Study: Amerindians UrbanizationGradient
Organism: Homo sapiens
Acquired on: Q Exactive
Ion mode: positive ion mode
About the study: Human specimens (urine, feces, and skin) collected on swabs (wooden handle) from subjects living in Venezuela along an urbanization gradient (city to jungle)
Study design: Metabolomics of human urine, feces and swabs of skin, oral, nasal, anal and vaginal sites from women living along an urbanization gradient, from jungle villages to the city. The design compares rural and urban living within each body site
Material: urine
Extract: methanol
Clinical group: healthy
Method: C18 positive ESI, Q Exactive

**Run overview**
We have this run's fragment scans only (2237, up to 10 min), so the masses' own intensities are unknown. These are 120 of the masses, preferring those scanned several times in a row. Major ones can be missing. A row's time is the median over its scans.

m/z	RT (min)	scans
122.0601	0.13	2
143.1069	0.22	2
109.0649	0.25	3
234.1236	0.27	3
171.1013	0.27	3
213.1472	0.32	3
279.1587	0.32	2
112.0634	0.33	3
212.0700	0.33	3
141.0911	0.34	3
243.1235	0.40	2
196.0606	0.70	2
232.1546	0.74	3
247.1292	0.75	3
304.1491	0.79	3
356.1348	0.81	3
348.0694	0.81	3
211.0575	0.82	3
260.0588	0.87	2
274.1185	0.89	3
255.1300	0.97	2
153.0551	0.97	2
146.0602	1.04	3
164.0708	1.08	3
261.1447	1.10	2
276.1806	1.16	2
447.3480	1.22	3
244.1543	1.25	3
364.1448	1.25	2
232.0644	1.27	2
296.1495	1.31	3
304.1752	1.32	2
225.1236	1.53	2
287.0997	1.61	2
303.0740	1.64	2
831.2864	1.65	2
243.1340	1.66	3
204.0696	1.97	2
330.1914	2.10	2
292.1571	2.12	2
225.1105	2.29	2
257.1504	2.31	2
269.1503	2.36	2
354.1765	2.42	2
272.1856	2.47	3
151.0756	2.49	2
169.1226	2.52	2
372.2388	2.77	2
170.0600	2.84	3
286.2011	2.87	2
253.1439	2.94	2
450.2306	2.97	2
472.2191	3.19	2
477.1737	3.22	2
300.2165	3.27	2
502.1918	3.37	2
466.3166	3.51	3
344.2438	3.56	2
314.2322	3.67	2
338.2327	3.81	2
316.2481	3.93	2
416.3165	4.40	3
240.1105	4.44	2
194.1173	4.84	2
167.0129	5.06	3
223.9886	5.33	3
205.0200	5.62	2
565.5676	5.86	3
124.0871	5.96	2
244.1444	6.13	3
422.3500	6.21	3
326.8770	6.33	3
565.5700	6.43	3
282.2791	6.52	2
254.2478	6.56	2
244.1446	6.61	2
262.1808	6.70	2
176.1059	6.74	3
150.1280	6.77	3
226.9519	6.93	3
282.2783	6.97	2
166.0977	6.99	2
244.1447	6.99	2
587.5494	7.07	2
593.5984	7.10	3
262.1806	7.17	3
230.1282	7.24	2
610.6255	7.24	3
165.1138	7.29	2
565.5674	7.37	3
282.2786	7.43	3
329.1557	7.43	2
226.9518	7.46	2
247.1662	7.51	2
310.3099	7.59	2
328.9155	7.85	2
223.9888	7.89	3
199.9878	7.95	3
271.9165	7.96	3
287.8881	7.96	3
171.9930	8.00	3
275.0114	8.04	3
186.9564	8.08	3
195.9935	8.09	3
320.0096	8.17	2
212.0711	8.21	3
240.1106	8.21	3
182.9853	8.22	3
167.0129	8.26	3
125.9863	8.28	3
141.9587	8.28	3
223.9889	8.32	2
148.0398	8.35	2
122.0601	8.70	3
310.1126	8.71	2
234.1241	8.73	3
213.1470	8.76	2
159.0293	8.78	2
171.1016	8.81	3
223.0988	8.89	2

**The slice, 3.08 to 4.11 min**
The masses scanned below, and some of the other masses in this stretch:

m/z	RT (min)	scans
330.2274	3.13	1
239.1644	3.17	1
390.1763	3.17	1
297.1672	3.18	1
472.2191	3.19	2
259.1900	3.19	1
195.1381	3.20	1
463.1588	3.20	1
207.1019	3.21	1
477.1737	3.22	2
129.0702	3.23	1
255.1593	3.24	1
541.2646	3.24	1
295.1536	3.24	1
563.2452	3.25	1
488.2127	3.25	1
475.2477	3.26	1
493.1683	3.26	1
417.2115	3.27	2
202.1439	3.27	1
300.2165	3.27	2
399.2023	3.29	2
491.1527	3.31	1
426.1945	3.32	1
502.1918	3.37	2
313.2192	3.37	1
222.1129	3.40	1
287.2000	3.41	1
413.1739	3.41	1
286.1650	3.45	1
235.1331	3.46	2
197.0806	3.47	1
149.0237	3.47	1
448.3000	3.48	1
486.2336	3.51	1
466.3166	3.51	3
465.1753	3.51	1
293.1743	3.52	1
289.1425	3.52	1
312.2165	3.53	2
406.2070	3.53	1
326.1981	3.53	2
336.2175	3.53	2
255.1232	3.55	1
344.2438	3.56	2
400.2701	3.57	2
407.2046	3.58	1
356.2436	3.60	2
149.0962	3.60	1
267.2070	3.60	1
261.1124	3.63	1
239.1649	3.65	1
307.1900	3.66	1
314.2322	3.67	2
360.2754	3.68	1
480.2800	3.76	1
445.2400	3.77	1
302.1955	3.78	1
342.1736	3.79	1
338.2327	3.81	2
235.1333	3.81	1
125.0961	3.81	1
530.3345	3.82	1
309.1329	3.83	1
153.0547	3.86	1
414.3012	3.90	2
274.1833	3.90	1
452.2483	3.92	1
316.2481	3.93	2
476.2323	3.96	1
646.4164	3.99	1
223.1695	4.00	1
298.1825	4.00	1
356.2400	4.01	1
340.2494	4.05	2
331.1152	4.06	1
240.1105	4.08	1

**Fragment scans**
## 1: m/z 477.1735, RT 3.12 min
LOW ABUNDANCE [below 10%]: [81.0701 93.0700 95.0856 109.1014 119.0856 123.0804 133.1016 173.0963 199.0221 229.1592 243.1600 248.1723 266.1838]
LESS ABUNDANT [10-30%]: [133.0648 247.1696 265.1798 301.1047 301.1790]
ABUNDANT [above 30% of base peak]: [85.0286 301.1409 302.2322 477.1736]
Likely formula C22H30O10 ([M+Na]+, ion C22H30NaO10+). Estimated probability 0.91.
Assigned peaks: 477.1736: C22H30NaO10+ precursor; 301.1409: C16H22NaO4+; 301.1047: C15H18NaO5+; 265.1798: C16H25O3+; 247.1696: C16H23O2+; 243.1600: C13H23O4+; 229.1592: C16H21O+; 199.0221: C6H8NaO6+; 173.0963: C12H13O+; 133.1016: C10H13+; 133.0648: C9H9O+; 123.0804: C8H11O+; 119.0856: C9H11+; 109.1014: C8H13+; 95.0856: C7H11+; 93.0700: C7H9+; 85.0286: C4H5O2+; 81.0701: C6H9+

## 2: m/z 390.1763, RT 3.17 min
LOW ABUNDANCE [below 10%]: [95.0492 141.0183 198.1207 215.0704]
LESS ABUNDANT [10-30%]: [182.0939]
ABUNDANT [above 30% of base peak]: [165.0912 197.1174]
Likely formula C17H24O9 ([M+NH4]+, ion C17H28NO9+). Estimated probability 1.00. Likely class: Organooxygen compounds.
Assigned peaks: 197.1174: C11H17O3+; 182.0939: C10H14O3+•; 165.0912: C10H13O2+; 141.0183: C6H5O4+; 95.0492: C6H7O+

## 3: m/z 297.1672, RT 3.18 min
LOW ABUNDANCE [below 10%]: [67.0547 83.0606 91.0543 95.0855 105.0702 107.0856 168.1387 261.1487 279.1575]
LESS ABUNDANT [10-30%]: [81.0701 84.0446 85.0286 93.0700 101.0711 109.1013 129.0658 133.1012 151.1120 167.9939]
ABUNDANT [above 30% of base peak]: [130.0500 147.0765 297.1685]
Fragments with one fitting formula: 147.0765 C5H11N2O3+, 133.1012 C10H13+, 109.1013 C8H13+, 107.0856 C8H11+, 105.0702 C8H9+, 101.0711 C4H9N2O+, 95.0855 C7H11+, 93.0700 C7H9+, 91.0543 C7H7+, 85.0286 C4H5O2+, 84.0446 C4H6NO+, 83.0606 C4H7N2+, 81.0701 C6H9+, 67.0547 C5H7+. No confident formula. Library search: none.

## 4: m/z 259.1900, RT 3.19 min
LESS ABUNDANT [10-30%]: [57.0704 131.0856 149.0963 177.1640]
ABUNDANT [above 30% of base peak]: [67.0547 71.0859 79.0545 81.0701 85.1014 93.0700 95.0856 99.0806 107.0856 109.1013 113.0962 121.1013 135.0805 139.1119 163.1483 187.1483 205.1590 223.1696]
Tentatively the lipid FA 14:1;O2 (C14H26O4, [M+H]+). Estimated probability 0.51.
Assigned peaks: 223.1696: C14H23O2+; 205.1590: C14H21O+; 187.1483: C14H19+; 177.1640: C13H21+; 163.1483: C12H19+; 139.1119: C9H15O+; 135.0805: C9H11O+; 131.0856: C10H11+; 121.1013: C9H13+; 113.0962: C7H13O+; 109.1013: C8H13+; 107.0856: C8H11+; 99.0806: C6H11O+; 95.0856: C7H11+; 93.0700: C7H9+; 85.1014: C6H13+; 81.0701: C6H9+; 79.0545: C6H7+; 71.0859: C5H11+; 67.0547: C5H7+; 57.0704: C4H9+

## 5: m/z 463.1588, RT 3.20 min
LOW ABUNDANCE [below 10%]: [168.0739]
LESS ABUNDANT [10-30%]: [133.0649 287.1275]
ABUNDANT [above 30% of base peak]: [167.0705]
Ion formula probably C23H27O10+. Estimated probability 0.88.
Assigned peaks: 287.1275: C17H19O4+; 167.0705: C9H11O3+; 133.0649: C9H9O+

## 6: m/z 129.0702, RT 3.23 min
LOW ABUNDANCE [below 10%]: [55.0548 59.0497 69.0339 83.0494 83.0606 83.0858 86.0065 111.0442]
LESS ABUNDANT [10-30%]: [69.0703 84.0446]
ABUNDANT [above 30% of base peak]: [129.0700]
Ion formula probably C10H9+.

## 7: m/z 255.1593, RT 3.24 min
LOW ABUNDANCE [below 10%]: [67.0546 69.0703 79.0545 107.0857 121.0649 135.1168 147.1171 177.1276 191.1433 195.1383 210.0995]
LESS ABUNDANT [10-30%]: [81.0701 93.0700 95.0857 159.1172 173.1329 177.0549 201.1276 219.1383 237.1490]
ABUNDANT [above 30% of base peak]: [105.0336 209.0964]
Composition C14H23O4+; not identified further. Estimated probability 0.99.
Assigned peaks: 237.1490: C14H21O3+; 219.1383: C14H19O2+; 201.1276: C14H17O+; 195.1383: C12H19O2+; 191.1433: C13H19O+; 177.1276: C12H17O+; 173.1329: C13H17+; 159.1172: C12H15+; 147.1171: C11H15+; 135.1168: C10H15+; 121.0649: C8H9O+; 107.0857: C8H11+; 105.0336: C7H5O+; 95.0857: C7H11+; 93.0700: C7H9+; 81.0701: C6H9+; 79.0545: C6H7+; 69.0703: C5H9+; 67.0546: C5H7+

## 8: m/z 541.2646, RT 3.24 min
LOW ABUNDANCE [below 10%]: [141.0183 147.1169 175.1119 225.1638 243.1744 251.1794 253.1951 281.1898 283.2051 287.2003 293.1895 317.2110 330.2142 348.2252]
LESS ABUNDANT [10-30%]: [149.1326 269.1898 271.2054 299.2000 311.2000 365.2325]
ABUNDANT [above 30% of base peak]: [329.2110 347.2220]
Tentatively CC12CCC(OC3OC(C(=O)O)C(O)C(O)C3O)CC1CCC1C2C(=O)CC2(C)C1CCC2(O)C(=O)CO or a related isomer (C27H40O11, [M+H]+). Estimated probability 0.52. Likely class: Steroids and steroid derivatives.
Assigned peaks: 365.2325: C21H33O5+; 347.2220: C21H31O4+; 329.2110: C21H29O3+; 317.2110: C20H29O3+; 311.2000: C21H27O2+; 299.2000: C20H27O2+; 293.1895: C21H25O+; 287.2003: C19H27O2+; 283.2051: C20H27O+; 281.1898: C20H25O+; 271.2054: C19H27O+; 269.1898: C19H25O+; 253.1951: C19H25+; 251.1794: C19H23+; 243.1744: C17H23O+; 225.1638: C17H21+; 175.1119: C12H15O+; 149.1326: C11H17+; 147.1169: C11H15+; 141.0183: C6H5O4+
Candidates for C27H40O11 [M+H]+, with the chance of each: 33% CC12CCC(OC3OC(C(=O)O)C(O)C(O)C3O)CC1CCC1C2C(=O)CC2(C)C1CCC2(O)C(=O)CO; 23% CC12CCC(O)CC1CCC1C2C(=O)CC2(C)C1CCC2(O)C(=O)COC1OC(C(=O)O)C(O)C(O)C1O; 44% something else

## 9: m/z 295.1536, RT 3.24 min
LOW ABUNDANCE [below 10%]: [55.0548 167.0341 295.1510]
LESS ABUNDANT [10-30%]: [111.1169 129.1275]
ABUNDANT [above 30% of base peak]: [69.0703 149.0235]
[M+H]+ of C16H22O5; best candidate, uncertain: Mono(2-ethyl-5-hydroxyhexyl)phthalate, CCC(CCC(C)O)COC(=O)c1ccccc1C(=O)O. Estimated probability 0.52. Likely class: Benzene and substituted derivatives.
Assigned peaks: 295.1510: C16H23O5+ precursor; 167.0341: C8H7O4+; 149.0235: C8H5O3+; 129.1275: C8H17O+; 111.1169: C8H15+; 69.0703: C5H9+; 55.0548: C4H7+
Candidates for C16H22O5 [M+H]+, with the chance of each: 52% Mono(2-ethyl-5-hydroxyhexyl)phthalate, CCC(CCC(C)O)COC(=O)c1ccccc1C(=O)O; 48% something else

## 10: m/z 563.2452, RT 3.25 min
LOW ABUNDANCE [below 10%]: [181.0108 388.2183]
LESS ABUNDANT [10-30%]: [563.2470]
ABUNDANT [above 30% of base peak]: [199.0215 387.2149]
Appears at about the same time as scan 8, and the two masses fit one molecule, C27H40O11, as [M+H]+ there and [M+Na]+ here. That would make the ion C27H40NaO11+.
Assigned peaks: 563.2470: C27H40NaO11+ precursor; 387.2149: C21H32NaO5+; 199.0215: C6H8NaO6+; 181.0108: C6H6NaO5+
Candidates for C27H40O11 [M+Na]+, with the chance of each: 17% Tetrahydroaldosterone-3-glucuronide, CC12CCC(OC3OC(C(=O)O)C(O)C(O)C3O)CC1CCC1C2C2CC3(C(O)O2)C(C(=O)CO)CCC13; 12% CC12CCC(O)CC1CCC1C2C(=O)CC2(C)C1CCC2(O)C(=O)COC1OC(C(=O)O)C(O)C(O)C1O; 71% something else

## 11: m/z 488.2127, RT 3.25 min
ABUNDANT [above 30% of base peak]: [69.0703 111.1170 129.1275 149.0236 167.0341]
Likely formula C22H30O11 ([M+NH4]+, ion C22H34NO11+). Estimated probability 0.98.
Assigned peaks: 167.0341: C8H7O4+; 149.0236: C8H5O3+; 129.1275: C8H17O+; 111.1170: C8H15+; 69.0703: C5H9+

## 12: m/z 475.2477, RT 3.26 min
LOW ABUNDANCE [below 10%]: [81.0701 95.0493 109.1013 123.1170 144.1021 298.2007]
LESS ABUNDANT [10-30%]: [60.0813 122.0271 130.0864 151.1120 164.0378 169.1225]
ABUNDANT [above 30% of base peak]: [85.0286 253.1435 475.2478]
Likely formula C22H38N2O7S ([M+H]+, ion C22H39N2O7S+). Estimated probability 0.79.
Assigned peaks: 475.2478: C22H39N2O7S+ precursor; 298.2007: C16H28NO4+; 253.1435: C14H21O4+; 169.1225: C10H17O2+; 164.0378: C5H10NO3S+; 151.1120: C10H15O+; 144.1021: C7H14NO2+; 130.0864: C6H12NO2+; 123.1170: C9H15+; 122.0271: C3H8NO2S+; 109.1013: C8H13+; 95.0493: C6H7O+; 85.0286: C4H5O2+; 81.0701: C6H9+; 60.0813: C3H10N+
Candidates for C22H38N2O7S [M+H]+, with the chance of each: 15% CCCCCC=CC(CC(=O)OC(CC(=O)[O-])C[N+](C)(C)C)SCC(NC(C)=O)C(=O)O (in silico); 85% something else

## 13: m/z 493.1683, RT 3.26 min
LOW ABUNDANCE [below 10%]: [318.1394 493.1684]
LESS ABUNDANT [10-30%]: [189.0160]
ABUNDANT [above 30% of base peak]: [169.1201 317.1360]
Appears at about the same time as scan 11, and the two masses fit one molecule, C22H30O11, as [M+NH4]+ there and [M+Na]+ here. That would make the ion C22H30NaO11+.
Assigned peaks: 493.1684: C22H30NaO11+ precursor; 317.1360: C16H22NaO5+; 189.0160: C8H6NaO4+; 169.1201: C8H18NaO2+
Candidates for C22H30O11 [M+Na]+, with the chance of each: 17% CCC(CCC(C)O)COC(=O)c1ccccc1C(=O)OC1OC(C(=O)O)C(O)C(O)C1O (in silico); 83% something else

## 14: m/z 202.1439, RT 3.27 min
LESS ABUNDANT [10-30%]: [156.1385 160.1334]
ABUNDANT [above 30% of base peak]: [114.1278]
[M+H]+ of C10H19NO3, probably N-Acetylaminooctanoic acid, CCCCCCC(NC(C)=O)C(=O)O. Estimated probability 0.73.
Assigned peaks: 160.1334: C8H18NO2+; 156.1385: C9H18NO+; 114.1278: C7H16N+
Candidates for C10H19NO3 [M+H]+, with the chance of each: 73% N-Acetylaminooctanoic acid, CCCCCCC(NC(C)=O)C(=O)O; 27% something else

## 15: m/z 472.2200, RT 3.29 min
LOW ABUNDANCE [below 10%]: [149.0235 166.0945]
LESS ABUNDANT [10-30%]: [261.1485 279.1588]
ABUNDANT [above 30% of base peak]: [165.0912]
Appears at about the same time as scan 1, and the two masses fit one molecule, C22H30O10, as [M+Na]+ there and [M+NH4]+ here. Likely alpha-CEHC glucuronide, Cc1c(C)c2c(c(C)c1OC1OC(C(=O)O)C(O)C(O)C1O)CCC(C)(CCC(=O)O)O2 or a close isomer (C22H30O10, [M+NH4]+). Estimated probability 0.85.
Assigned peaks: 279.1588: C16H23O4+; 261.1485: C16H21O3+; 165.0912: C10H13O2+; 149.0235: C8H5O3+
Candidates for C22H30O10 [M+NH4]+, with the chance of each: 36% alpha-CEHC glucuronide, Cc1c(C)c2c(c(C)c1OC1OC(C(=O)O)C(O)C(O)C1O)CCC(C)(CCC(=O)O)O2; 64% something else

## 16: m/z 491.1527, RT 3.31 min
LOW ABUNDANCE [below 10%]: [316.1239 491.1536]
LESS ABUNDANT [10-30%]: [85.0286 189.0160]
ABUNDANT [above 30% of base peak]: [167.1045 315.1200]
Ion formula probably C22H28NaO11+. Estimated probability 0.51.
Assigned peaks: 491.1536: C22H28NaO11+ precursor; 315.1200: C16H20NaO5+; 189.0160: C8H6NaO4+; 167.1045: C8H16NaO2+; 85.0286: C4H5O2+

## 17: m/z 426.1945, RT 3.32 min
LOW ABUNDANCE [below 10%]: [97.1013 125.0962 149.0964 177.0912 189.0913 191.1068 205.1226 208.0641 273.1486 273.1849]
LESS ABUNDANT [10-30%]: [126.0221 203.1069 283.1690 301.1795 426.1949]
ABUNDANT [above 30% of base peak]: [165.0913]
Likely formula C21H31NO6S ([M+H]+, ion C21H32NO6S+). Estimated probability 0.83.
Assigned peaks: 426.1949: C21H32NO6S+ precursor; 301.1795: C19H25O3+; 283.1690: C19H23O2+; 273.1849: C18H25O2+; 273.1486: C17H21O3+; 208.0641: C7H14NO4S+; 205.1226: C13H17O2+; 203.1069: C13H15O2+; 191.1068: C12H15O2+; 189.0913: C12H13O2+; 177.0912: C11H13O2+; 165.0913: C10H13O2+; 149.0964: C10H13O+; 126.0221: C2H8NO3S+; 125.0962: C8H13O+; 97.1013: C7H13+

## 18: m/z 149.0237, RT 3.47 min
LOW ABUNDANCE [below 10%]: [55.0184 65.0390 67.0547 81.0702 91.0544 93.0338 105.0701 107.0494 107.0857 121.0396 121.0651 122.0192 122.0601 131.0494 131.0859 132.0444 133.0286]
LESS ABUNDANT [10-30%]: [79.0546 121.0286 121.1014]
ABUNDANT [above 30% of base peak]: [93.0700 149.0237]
Ion formula probably C8H5O3+. This scan alone may not settle the call.

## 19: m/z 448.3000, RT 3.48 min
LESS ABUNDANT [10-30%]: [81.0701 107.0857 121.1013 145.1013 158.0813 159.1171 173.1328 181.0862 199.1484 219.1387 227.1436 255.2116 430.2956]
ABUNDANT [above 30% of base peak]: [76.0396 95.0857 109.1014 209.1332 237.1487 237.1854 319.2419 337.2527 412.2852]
Fragments with one fitting formula: 173.1328 C13H17+, 159.1171 C12H15+, 145.1013 C11H13+, 121.1013 C9H13+, 109.1014 C8H13+, 107.0857 C8H11+, 95.0857 C7H11+, 81.0701 C6H9+, 76.0396 C2H6NO2+. No confident formula. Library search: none.

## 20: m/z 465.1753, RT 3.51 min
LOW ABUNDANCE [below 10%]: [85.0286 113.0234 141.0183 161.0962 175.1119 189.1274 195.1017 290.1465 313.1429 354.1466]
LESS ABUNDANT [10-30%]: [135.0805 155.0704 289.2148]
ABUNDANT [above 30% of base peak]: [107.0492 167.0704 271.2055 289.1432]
Likely formula C23H28O10 ([M+H]+, ion C23H29O10+). Estimated probability 0.98.
Assigned peaks: 313.1429: C19H21O4+; 289.1432: C17H21O4+; 271.2055: C19H27O+; 195.1017: C11H15O3+; 189.1274: C13H17O+; 175.1119: C12H15O+; 167.0704: C9H11O3+; 161.0962: C11H13O+; 155.0704: C8H11O3+; 141.0183: C6H5O4+; 135.0805: C9H11O+; 113.0234: C5H5O3+; 107.0492: C7H7O+; 85.0286: C4H5O2+

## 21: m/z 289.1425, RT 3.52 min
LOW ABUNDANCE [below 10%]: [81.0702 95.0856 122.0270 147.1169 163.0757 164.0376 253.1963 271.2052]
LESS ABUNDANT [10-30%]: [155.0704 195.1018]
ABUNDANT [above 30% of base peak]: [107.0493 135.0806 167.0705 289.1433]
Likely formula C17H20O4 ([M+H]+, ion C17H21O4+). Estimated probability 1.00. Likely class: Linear 1,3-diarylpropanoids.
Assigned peaks: 289.1433: C17H21O4+ precursor; 195.1018: C11H15O3+; 167.0705: C9H11O3+; 163.0757: C10H11O2+; 155.0704: C8H11O3+; 147.1169: C11H15+; 135.0806: C9H11O+; 107.0493: C7H7O+; 95.0856: C7H11+; 81.0702: C6H9+
Candidates for C17H20O4 [M+H]+, with the chance of each: 10% COc1cc(O)c(CCCc2ccc(O)cc2)c(OC)c1 (in silico); 4% COc1cc(O)cc(OC)c1CCCc1ccc(O)cc1 (in silico); 86% something else

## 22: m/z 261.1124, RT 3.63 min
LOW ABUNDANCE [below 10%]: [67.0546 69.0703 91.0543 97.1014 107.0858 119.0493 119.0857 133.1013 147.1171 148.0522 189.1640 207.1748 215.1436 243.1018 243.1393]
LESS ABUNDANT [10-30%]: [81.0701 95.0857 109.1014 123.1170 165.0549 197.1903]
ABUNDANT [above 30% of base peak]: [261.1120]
Composition C15H17O4+; not identified further. Estimated probability 1.00.
Assigned peaks: 261.1120: C15H17O4+ precursor; 243.1018: C15H15O3+; 165.0549: C9H9O3+; 148.0522: C9H8O2+•; 147.1171: C11H15+; 133.1013: C10H13+; 119.0857: C9H11+; 119.0493: C8H7O+; 109.1014: C8H13+; 107.0858: C8H11+; 97.1014: C7H13+; 95.0857: C7H11+; 91.0543: C7H7+; 81.0701: C6H9+; 69.0703: C5H9+; 67.0546: C5H7+

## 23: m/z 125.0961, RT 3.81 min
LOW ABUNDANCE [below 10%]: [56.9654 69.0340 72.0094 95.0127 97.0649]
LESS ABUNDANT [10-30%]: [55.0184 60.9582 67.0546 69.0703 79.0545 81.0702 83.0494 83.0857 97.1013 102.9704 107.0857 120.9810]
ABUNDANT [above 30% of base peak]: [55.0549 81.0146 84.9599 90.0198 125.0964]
Composition C8H13O+; not identified further. Possibly formed in the source.

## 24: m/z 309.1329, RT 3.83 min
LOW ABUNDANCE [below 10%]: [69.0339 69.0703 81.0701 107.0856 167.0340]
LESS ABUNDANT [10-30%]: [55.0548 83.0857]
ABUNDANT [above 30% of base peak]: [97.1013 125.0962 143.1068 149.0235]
Likely Mono-(2-ethyl-5-carboxypentyl) phthalate, CCC(CCCC(=O)O)COC(=O)c1ccccc1C(=O)O or a close isomer (C16H20O6, [M+H]+). Estimated probability 0.80.
Assigned peaks: 167.0340: C8H7O4+; 149.0235: C8H5O3+; 143.1068: C8H15O2+; 125.0962: C8H13O+; 107.0856: C8H11+; 97.1013: C7H13+; 83.0857: C6H11+; 81.0701: C6H9+; 69.0703: C5H9+; 69.0339: C4H5O+; 55.0548: C4H7+
Candidates for C16H20O6 [M+H]+, with the chance of each: 48% Mono-(2-ethyl-5-carboxypentyl) phthalate, CCC(CCCC(=O)O)COC(=O)c1ccccc1C(=O)O; 18% mono[2-(carboxymethyl)hexyl] phthalate, CCCCC(COC(=O)c1ccccc1C(=O)O)CC(=O)O; 4% mono(7-carboxyheptyl) phthalate, O=C(O)CCCCCCCOC(=O)c1ccccc1C(=O)O; 3% Mono(2-ethyl-5-carboxypentyl) terephthalate, CCC(CCCC(=O)O)COC(=O)c1ccc(C(=O)O)cc1; 27% something else

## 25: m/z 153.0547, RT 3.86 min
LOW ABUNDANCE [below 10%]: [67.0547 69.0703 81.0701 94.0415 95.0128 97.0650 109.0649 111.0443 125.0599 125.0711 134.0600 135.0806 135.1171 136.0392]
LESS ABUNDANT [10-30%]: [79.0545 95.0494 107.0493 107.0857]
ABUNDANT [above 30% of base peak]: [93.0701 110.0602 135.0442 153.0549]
Composition C8H9O3+; not identified further. Estimated probability 0.99.
Assigned peaks: 153.0549: C8H9O3+ precursor; 135.0442: C8H7O2+; 125.0599: C7H9O2+; 111.0443: C6H7O2+; 109.0649: C7H9O+; 107.0493: C7H7O+; 97.0650: C6H9O+; 95.0494: C6H7O+; 95.0128: C5H3O2+; 94.0415: C6H6O+•; 81.0701: C6H9+; 79.0545: C6H7+; 69.0703: C5H9+; 67.0547: C5H7+

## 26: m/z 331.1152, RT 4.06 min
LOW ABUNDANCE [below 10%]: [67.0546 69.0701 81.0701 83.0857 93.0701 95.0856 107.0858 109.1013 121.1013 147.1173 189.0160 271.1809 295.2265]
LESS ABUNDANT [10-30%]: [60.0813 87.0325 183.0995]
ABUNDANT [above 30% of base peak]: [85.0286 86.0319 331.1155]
Fragments with one fitting formula: 121.1013 C9H13+, 109.1013 C8H13+, 107.0858 C8H11+, 95.0856 C7H11+, 93.0701 C7H9+, 85.0286 C4H5O2+, 83.0857 C6H11+, 81.0701 C6H9+, 69.0701 C5H9+, 67.0546 C5H7+, 60.0813 C3H10N+. No confident formula. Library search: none.

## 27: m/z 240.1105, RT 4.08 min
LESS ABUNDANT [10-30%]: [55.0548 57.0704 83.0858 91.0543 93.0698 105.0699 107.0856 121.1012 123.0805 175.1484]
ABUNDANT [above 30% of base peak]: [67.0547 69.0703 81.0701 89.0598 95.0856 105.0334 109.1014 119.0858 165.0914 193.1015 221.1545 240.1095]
Ion formula probably C16H15O2+. What was isolated is the M+1 isotope of that ion. Estimated probability 0.66.

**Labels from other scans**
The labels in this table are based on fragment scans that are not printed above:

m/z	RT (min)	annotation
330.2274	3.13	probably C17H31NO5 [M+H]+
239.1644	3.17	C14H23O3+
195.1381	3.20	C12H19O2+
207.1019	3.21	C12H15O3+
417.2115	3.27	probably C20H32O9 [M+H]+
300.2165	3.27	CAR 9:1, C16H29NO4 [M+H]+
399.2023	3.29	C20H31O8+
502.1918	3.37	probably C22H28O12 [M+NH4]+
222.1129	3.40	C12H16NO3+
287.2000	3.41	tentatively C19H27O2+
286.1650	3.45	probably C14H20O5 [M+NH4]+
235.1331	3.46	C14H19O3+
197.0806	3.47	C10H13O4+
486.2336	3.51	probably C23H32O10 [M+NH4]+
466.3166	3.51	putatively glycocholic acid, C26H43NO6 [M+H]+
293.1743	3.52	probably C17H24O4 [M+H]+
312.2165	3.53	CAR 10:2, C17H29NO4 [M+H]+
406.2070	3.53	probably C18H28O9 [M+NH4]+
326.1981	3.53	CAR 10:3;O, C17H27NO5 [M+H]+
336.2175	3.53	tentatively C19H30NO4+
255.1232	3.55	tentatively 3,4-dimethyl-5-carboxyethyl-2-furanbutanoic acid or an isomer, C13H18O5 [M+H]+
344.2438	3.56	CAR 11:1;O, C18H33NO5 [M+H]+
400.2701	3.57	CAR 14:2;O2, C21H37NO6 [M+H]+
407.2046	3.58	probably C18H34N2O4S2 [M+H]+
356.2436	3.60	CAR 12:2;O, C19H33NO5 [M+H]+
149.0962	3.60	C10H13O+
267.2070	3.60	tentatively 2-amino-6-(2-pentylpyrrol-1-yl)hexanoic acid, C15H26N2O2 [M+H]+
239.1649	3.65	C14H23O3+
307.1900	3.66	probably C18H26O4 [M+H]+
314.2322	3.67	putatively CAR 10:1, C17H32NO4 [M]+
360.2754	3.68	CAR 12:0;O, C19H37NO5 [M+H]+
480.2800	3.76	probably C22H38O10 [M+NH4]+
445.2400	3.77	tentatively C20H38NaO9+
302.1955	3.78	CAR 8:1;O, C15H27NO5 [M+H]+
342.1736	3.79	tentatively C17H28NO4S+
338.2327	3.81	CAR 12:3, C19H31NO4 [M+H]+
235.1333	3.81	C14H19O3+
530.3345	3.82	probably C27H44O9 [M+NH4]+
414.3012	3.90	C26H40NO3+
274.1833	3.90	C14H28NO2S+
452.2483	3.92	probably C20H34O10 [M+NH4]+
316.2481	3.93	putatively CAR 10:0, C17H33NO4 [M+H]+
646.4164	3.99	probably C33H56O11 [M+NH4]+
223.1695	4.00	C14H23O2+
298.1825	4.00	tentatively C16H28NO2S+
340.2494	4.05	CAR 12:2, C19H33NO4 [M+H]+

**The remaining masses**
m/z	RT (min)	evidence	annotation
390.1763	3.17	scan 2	probably C17H24O9 [M+NH4]+
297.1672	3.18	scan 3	unknown
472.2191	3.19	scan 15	likely alpha-CEHC glucuronide or an isomer, C22H30O10 [M+NH4]+
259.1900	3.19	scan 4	tentatively FA 14:1;O2, C14H26O4 [M+H]+
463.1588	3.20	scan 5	tentatively C23H27O10+
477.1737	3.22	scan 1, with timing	probably [M+Na]+ of the molecule that gives 472.2191 (likely alpha-CEHC glucuronide or an isomer)
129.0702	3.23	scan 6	tentatively C10H9+
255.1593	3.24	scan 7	C14H23O4+
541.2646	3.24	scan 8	tentatively CC12CCC(OC3OC(C(=O)O)C(O)C(O)C3O)CC1CCC1C2C(=O)CC2(C)C1CCC2(O)C(=O)CO or an isomer, C27H40O11 [M+H]+
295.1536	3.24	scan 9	tentatively Mono(2-ethyl-5-hydroxyhexyl)phthalate, C16H22O5 [M+H]+, usually a lab contaminant
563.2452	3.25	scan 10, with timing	probably [M+Na]+ of the molecule that gives 541.2646 (C27H40O11)
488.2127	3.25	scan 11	probably C22H30O11 [M+NH4]+
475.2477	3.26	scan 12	probably C22H38N2O7S [M+H]+
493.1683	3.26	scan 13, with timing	probably [M+Na]+ of the molecule that gives 488.2127 (C22H30O11)
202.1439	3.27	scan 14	likely N-Acetylaminooctanoic acid, C10H19NO3 [M+H]+
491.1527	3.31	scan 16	tentatively C22H28NaO11+
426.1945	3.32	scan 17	probably C21H31NO6S [M+H]+
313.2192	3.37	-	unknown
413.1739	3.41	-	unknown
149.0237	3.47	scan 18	tentatively C8H5O3+
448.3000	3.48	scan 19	unknown
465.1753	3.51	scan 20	probably C23H28O10 [M+H]+
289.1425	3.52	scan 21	probably C17H20O4 [M+H]+
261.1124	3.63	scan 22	C15H17O4+
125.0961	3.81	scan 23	probably C8H13O+
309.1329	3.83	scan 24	likely Mono-(2-ethyl-5-carboxypentyl) phthalate or an isomer, C16H20O6 [M+H]+, usually a lab contaminant
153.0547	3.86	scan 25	C8H9O3+
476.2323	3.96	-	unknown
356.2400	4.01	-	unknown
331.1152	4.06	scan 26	unknown
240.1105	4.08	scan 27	perhaps an isotope peak of C16H15O2+

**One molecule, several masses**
- At 3.19 min, 2 masses probably come from one molecule, likely alpha-CEHC glucuronide or an isomer (C22H30O10): 472.2191 [M+NH4]+ and 477.1737 [M+Na]+.
- At 3.24 min, 2 masses probably come from one molecule, tentatively CC12CCC(OC3OC(C(=O)O)C(O)C(O)C3O)CC1CCC1C2C(=O)CC2(C)C1CCC2(O)C(=O)CO or an isomer (C27H40O11): 541.2646 [M+H]+ and 563.2452 [M+Na]+.
- At 3.25 min, 2 masses probably come from one molecule, C22H30O11: 488.2127 [M+NH4]+ and 493.1683 [M+Na]+.